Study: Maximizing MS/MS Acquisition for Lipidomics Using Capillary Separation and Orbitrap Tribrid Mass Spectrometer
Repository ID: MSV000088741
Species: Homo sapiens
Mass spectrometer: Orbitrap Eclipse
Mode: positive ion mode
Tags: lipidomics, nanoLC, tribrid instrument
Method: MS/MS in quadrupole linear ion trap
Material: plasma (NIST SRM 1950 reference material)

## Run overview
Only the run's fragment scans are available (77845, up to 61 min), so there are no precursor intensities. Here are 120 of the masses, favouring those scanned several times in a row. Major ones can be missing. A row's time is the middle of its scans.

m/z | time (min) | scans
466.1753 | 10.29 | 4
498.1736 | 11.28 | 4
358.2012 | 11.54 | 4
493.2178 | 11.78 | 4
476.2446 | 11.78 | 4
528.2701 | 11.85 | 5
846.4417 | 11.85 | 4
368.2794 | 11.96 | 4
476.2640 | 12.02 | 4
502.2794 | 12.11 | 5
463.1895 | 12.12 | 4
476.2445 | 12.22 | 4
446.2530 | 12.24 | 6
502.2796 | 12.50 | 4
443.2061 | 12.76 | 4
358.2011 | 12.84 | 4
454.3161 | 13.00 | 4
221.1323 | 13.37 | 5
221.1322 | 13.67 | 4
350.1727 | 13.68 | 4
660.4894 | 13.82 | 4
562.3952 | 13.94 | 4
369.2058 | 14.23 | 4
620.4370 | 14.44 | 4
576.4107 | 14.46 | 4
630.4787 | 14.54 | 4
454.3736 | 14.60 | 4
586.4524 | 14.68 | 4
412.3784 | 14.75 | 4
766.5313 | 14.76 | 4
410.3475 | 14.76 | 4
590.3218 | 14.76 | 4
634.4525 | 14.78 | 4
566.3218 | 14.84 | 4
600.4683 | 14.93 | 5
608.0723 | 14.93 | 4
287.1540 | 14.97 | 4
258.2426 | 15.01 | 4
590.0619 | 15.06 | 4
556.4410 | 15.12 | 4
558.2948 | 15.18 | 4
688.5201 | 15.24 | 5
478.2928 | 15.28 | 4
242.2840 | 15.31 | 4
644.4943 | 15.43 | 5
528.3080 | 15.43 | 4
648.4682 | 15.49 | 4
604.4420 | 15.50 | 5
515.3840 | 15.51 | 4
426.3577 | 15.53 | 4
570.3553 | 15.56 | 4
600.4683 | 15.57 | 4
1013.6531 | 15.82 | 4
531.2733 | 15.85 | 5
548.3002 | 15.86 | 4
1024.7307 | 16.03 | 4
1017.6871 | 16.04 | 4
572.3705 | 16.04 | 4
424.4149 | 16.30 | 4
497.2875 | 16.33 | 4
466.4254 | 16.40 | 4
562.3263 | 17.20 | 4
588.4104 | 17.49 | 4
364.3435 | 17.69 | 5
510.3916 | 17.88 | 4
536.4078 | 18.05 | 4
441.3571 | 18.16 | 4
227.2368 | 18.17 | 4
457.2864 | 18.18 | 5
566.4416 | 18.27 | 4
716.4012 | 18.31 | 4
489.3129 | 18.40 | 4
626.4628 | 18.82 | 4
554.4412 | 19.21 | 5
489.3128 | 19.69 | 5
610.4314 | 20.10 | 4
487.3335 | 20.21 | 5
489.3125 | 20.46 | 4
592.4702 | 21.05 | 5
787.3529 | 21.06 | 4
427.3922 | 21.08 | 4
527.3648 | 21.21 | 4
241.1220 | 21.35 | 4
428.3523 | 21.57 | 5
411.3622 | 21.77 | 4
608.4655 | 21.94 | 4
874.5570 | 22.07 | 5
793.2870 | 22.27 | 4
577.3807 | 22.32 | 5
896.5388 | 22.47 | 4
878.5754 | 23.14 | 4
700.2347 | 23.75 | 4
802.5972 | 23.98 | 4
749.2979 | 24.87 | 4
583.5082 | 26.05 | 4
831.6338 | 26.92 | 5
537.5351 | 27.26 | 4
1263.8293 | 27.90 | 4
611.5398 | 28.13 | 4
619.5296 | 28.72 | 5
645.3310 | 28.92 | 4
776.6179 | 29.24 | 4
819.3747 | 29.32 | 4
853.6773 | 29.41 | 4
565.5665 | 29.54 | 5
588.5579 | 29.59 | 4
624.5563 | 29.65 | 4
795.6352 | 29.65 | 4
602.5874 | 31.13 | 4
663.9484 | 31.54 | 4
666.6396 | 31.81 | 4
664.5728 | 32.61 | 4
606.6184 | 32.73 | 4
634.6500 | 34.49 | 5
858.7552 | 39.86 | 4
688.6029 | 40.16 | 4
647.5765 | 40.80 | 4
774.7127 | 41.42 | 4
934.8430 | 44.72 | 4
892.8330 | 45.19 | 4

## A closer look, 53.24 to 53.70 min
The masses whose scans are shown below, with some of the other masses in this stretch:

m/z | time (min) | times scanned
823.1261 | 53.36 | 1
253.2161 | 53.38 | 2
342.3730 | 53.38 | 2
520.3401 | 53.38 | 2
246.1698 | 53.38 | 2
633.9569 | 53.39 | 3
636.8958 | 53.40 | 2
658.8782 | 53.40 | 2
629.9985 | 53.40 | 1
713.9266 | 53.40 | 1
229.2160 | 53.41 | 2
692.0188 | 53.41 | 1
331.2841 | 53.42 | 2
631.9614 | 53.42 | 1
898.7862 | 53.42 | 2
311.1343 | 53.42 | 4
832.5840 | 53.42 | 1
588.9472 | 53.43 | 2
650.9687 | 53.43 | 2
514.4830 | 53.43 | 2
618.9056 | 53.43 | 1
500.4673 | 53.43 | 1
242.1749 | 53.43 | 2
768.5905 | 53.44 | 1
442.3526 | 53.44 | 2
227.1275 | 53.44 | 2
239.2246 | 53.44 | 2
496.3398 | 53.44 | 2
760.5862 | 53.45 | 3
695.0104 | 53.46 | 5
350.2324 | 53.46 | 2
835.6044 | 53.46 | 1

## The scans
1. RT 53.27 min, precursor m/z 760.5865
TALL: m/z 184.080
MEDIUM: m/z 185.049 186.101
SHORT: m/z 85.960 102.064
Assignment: The ion is C42H83NO8P+. This scan alone may not settle the call.

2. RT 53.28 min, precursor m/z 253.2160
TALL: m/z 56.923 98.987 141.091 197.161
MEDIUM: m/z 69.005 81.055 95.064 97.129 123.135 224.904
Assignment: Ion formula probably C16H29O2+. Much of the strong signal is not assigned to this ion.

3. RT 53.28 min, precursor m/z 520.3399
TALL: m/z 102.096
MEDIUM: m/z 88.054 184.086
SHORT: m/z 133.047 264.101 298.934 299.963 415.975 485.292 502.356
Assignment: Ion formula probably C26H51NO7P+. This scan alone may not settle the call. Much of the strong signal is not assigned to this ion.

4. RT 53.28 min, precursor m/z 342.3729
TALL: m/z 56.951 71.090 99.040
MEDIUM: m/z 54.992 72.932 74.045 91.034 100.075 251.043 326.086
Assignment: Formula: undetermined. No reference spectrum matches.

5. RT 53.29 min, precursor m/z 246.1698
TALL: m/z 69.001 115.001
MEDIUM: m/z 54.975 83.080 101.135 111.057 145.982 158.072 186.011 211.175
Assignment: Ion formula probably C12H24NO4+. This scan alone may not settle the call. Much of the strong signal is not assigned to this ion.

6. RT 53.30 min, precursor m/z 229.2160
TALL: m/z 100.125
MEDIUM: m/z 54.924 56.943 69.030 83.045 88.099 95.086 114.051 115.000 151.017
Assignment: Ion formula probably C14H29O2+.

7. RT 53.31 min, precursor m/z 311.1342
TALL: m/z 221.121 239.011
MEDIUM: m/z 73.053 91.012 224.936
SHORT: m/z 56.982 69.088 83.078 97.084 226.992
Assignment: Reads as siloxane background ion. This scan alone may not settle the call.

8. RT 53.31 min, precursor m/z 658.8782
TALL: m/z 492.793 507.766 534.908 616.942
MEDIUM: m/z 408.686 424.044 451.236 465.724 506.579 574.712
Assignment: Reads as inorganic or metal-containing ion.

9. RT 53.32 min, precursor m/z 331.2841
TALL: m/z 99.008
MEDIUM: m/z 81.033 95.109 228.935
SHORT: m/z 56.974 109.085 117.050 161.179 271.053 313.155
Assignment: Ion formula probably C19H39O4+.

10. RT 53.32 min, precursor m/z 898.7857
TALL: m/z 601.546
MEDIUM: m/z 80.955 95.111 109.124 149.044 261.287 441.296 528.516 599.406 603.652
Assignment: Ion formula probably C57H104NO6+.

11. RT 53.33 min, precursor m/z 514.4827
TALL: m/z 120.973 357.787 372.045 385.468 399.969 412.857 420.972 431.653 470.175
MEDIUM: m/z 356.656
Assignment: Ion formula probably C31H64NO4+. This scan alone may not settle the call. Much of the strong signal is not assigned to this ion.

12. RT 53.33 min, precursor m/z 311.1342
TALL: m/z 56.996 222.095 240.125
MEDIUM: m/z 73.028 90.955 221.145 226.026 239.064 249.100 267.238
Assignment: Reads as siloxane background ion. This scan alone may not settle the call.

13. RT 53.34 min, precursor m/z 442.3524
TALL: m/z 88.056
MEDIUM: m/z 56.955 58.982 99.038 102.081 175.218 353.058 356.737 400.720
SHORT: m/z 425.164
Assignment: Ion formula probably C25H48NO5+. This scan alone may not settle the call. Much of the strong signal is not assigned to this ion.

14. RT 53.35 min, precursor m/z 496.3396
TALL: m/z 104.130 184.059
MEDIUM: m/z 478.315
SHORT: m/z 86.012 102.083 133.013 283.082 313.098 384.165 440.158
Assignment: Ion formula probably C24H51NO7P+.
Assigned peaks:
  184.059: C8H10NO4+

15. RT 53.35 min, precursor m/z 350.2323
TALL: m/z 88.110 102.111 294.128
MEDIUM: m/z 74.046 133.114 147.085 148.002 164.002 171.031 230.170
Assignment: Ion formula probably C20H32NO4+. Much of the strong signal is not assigned to this ion.

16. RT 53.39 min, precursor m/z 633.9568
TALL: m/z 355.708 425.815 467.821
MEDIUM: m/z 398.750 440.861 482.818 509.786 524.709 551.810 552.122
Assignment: Reads as inorganic or metal-containing ion.

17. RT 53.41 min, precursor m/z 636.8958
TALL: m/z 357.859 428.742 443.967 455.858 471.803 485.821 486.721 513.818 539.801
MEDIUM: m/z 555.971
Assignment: Reads as inorganic or metal-containing ion.

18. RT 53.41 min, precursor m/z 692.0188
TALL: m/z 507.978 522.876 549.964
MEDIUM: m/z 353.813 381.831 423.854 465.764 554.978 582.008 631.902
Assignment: Reads as inorganic or metal-containing ion.

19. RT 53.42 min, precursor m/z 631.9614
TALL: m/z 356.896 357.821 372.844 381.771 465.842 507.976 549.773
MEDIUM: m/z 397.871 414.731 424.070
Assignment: Reads as inorganic or metal-containing ion.

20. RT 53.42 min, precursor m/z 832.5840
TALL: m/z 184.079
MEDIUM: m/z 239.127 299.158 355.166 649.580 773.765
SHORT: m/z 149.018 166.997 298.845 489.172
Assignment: Ion formula probably C48H83NO8P+. This scan alone may not settle the call.

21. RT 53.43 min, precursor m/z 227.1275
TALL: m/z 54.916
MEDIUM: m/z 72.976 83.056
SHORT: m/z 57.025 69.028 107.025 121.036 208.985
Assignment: The ion is C12H19O4+. This scan alone may not settle the call. Much of the strong signal is not assigned to this ion.

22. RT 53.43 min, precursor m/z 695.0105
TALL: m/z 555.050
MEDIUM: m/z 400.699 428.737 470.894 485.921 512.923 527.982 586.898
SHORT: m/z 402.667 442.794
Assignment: Reads as inorganic or metal-containing ion.

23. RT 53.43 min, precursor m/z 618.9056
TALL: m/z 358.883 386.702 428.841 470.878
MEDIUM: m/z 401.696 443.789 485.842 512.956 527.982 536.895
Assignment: Reads as inorganic or metal-containing ion.

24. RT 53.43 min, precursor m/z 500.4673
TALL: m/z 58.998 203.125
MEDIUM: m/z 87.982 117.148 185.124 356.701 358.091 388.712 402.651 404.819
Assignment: Ion formula probably C30H62NO4+. Much of the strong signal is not assigned to this ion.

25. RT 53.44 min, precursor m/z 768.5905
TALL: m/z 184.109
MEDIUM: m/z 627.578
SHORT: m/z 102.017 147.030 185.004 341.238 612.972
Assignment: Ion formula probably C44H83NO7P+.
Assigned peaks:
  184.109: C6H19NO3P+

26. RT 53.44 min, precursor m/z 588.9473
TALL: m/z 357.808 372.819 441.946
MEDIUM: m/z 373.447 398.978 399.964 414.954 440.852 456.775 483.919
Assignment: Reads as inorganic or metal-containing ion.

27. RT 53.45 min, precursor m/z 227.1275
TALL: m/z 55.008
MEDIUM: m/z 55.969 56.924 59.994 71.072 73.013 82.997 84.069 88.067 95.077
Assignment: Ion formula probably C12H19O4+. This scan alone may not settle the call. Much of the strong signal is not assigned to this ion.

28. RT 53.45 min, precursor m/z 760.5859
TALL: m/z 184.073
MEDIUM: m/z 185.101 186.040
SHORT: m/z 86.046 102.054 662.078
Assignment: Fragments are those of a phosphatidylcholine. Mass fits PC 34:1, C42H82NO8P, as [M+H]+.
Assigned peaks:
  186.040: C7H8NO5+
  184.073: C5H15NO4P+
  102.054: C4H8NO2+

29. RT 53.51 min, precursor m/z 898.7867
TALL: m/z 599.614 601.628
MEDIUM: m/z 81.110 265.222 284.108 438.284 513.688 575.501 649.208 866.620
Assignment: The ion is C57H104NO6+.

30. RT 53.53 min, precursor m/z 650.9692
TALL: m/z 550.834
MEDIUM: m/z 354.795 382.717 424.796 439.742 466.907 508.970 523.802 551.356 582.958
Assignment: Reads as inorganic or metal-containing ion.

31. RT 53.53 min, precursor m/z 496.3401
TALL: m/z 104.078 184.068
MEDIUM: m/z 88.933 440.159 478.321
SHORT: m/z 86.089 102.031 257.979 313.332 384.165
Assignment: Ion formula probably C24H51NO7P+. Much of the strong signal is not assigned to this ion.

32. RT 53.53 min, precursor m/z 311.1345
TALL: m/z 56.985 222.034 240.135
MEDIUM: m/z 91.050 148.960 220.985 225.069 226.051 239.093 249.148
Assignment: Reads as siloxane background ion. This scan alone may not settle the call.

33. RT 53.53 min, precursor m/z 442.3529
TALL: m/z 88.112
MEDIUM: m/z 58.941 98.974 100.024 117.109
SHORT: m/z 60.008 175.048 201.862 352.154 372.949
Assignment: Ion formula probably C25H48NO5+.

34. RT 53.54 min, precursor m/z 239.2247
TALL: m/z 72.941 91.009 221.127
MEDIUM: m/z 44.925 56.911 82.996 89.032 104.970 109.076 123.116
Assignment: Formula: undetermined. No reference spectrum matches.

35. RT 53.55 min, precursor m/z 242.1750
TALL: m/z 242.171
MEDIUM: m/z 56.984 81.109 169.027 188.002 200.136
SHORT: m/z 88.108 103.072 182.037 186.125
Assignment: Formula: undetermined. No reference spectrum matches.

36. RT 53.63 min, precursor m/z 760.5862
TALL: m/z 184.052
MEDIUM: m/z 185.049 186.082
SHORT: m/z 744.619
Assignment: Probably PC 34:1, C42H82NO8P, as [M+H]+. This scan alone may not settle the call.

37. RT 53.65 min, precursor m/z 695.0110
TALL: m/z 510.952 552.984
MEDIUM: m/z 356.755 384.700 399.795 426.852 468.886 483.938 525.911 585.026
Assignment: Reads as inorganic or metal-containing ion.

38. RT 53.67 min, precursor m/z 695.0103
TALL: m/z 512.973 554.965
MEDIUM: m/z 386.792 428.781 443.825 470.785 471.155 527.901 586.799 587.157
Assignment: Reads as inorganic or metal-containing ion.

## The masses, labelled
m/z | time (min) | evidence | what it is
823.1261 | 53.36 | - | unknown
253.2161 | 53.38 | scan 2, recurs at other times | tentatively C16H29O2+ (the spectrum may be mixed) (perhaps background, or a peak's tail)
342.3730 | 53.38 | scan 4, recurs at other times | unknown (perhaps background, or a peak's tail)
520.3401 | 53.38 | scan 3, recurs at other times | tentatively C26H51NO7P+ (the spectrum may be mixed) (perhaps background, or a peak's tail)
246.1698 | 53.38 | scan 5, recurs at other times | tentatively C12H24NO4+ (the spectrum may be mixed) (perhaps background, or a peak's tail)
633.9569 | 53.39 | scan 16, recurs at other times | probably an inorganic or metal-containing ion (perhaps background, or a peak's tail)
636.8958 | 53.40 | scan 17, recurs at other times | probably an inorganic or metal-containing ion (perhaps background, or a peak's tail)
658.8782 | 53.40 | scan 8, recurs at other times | probably an inorganic or metal-containing ion (perhaps background, or a peak's tail)
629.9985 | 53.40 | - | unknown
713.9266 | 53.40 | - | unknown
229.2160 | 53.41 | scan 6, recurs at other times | tentatively C14H29O2+ (perhaps background, or a peak's tail)
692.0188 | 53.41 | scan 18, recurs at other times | probably an inorganic or metal-containing ion (perhaps background, or a peak's tail)
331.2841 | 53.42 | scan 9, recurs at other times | tentatively C19H39O4+ (perhaps background, or a peak's tail)
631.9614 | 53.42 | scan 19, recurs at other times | probably an inorganic or metal-containing ion (perhaps background, or a peak's tail)
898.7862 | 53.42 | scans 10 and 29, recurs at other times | tentatively C57H104NO6+ (perhaps background, or a peak's tail)
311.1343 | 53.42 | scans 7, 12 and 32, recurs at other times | probably a siloxane background ion (perhaps background, or a peak's tail)
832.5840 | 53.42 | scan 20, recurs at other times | tentatively C48H83NO8P+ (perhaps background, or a peak's tail)
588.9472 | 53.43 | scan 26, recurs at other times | probably an inorganic or metal-containing ion (perhaps background, or a peak's tail)
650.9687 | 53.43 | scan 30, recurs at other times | probably an inorganic or metal-containing ion (perhaps background, or a peak's tail)
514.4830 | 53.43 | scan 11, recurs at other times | tentatively C31H64NO4+ (the spectrum may be mixed) (perhaps background, or a peak's tail)
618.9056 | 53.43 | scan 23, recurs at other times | probably an inorganic or metal-containing ion (perhaps background, or a peak's tail)
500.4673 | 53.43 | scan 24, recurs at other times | tentatively C30H62NO4+ (the spectrum may be mixed) (perhaps background, or a peak's tail)
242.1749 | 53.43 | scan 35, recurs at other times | unknown (perhaps background, or a peak's tail)
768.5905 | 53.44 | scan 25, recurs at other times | tentatively C44H83NO7P+ (perhaps background, or a peak's tail)
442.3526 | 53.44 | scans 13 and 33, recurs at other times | tentatively C25H48NO5+ (the spectrum may be mixed) (perhaps background, or a peak's tail)
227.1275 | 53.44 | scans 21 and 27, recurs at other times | probably C12H19O4+ (the spectrum may be mixed) (perhaps background, or a peak's tail)
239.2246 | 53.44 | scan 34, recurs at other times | unknown (perhaps background, or a peak's tail)
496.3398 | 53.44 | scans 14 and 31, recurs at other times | tentatively C24H51NO7P+ (perhaps background, or a peak's tail)
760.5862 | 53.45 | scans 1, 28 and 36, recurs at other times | PC 34:1, C42H82NO8P [M+H]+ (perhaps background, or a peak's tail)
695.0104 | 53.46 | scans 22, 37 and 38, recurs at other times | probably an inorganic or metal-containing ion (perhaps background, or a peak's tail)
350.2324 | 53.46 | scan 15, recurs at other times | tentatively C20H32NO4+ (the spectrum may be mixed) (perhaps background, or a peak's tail)
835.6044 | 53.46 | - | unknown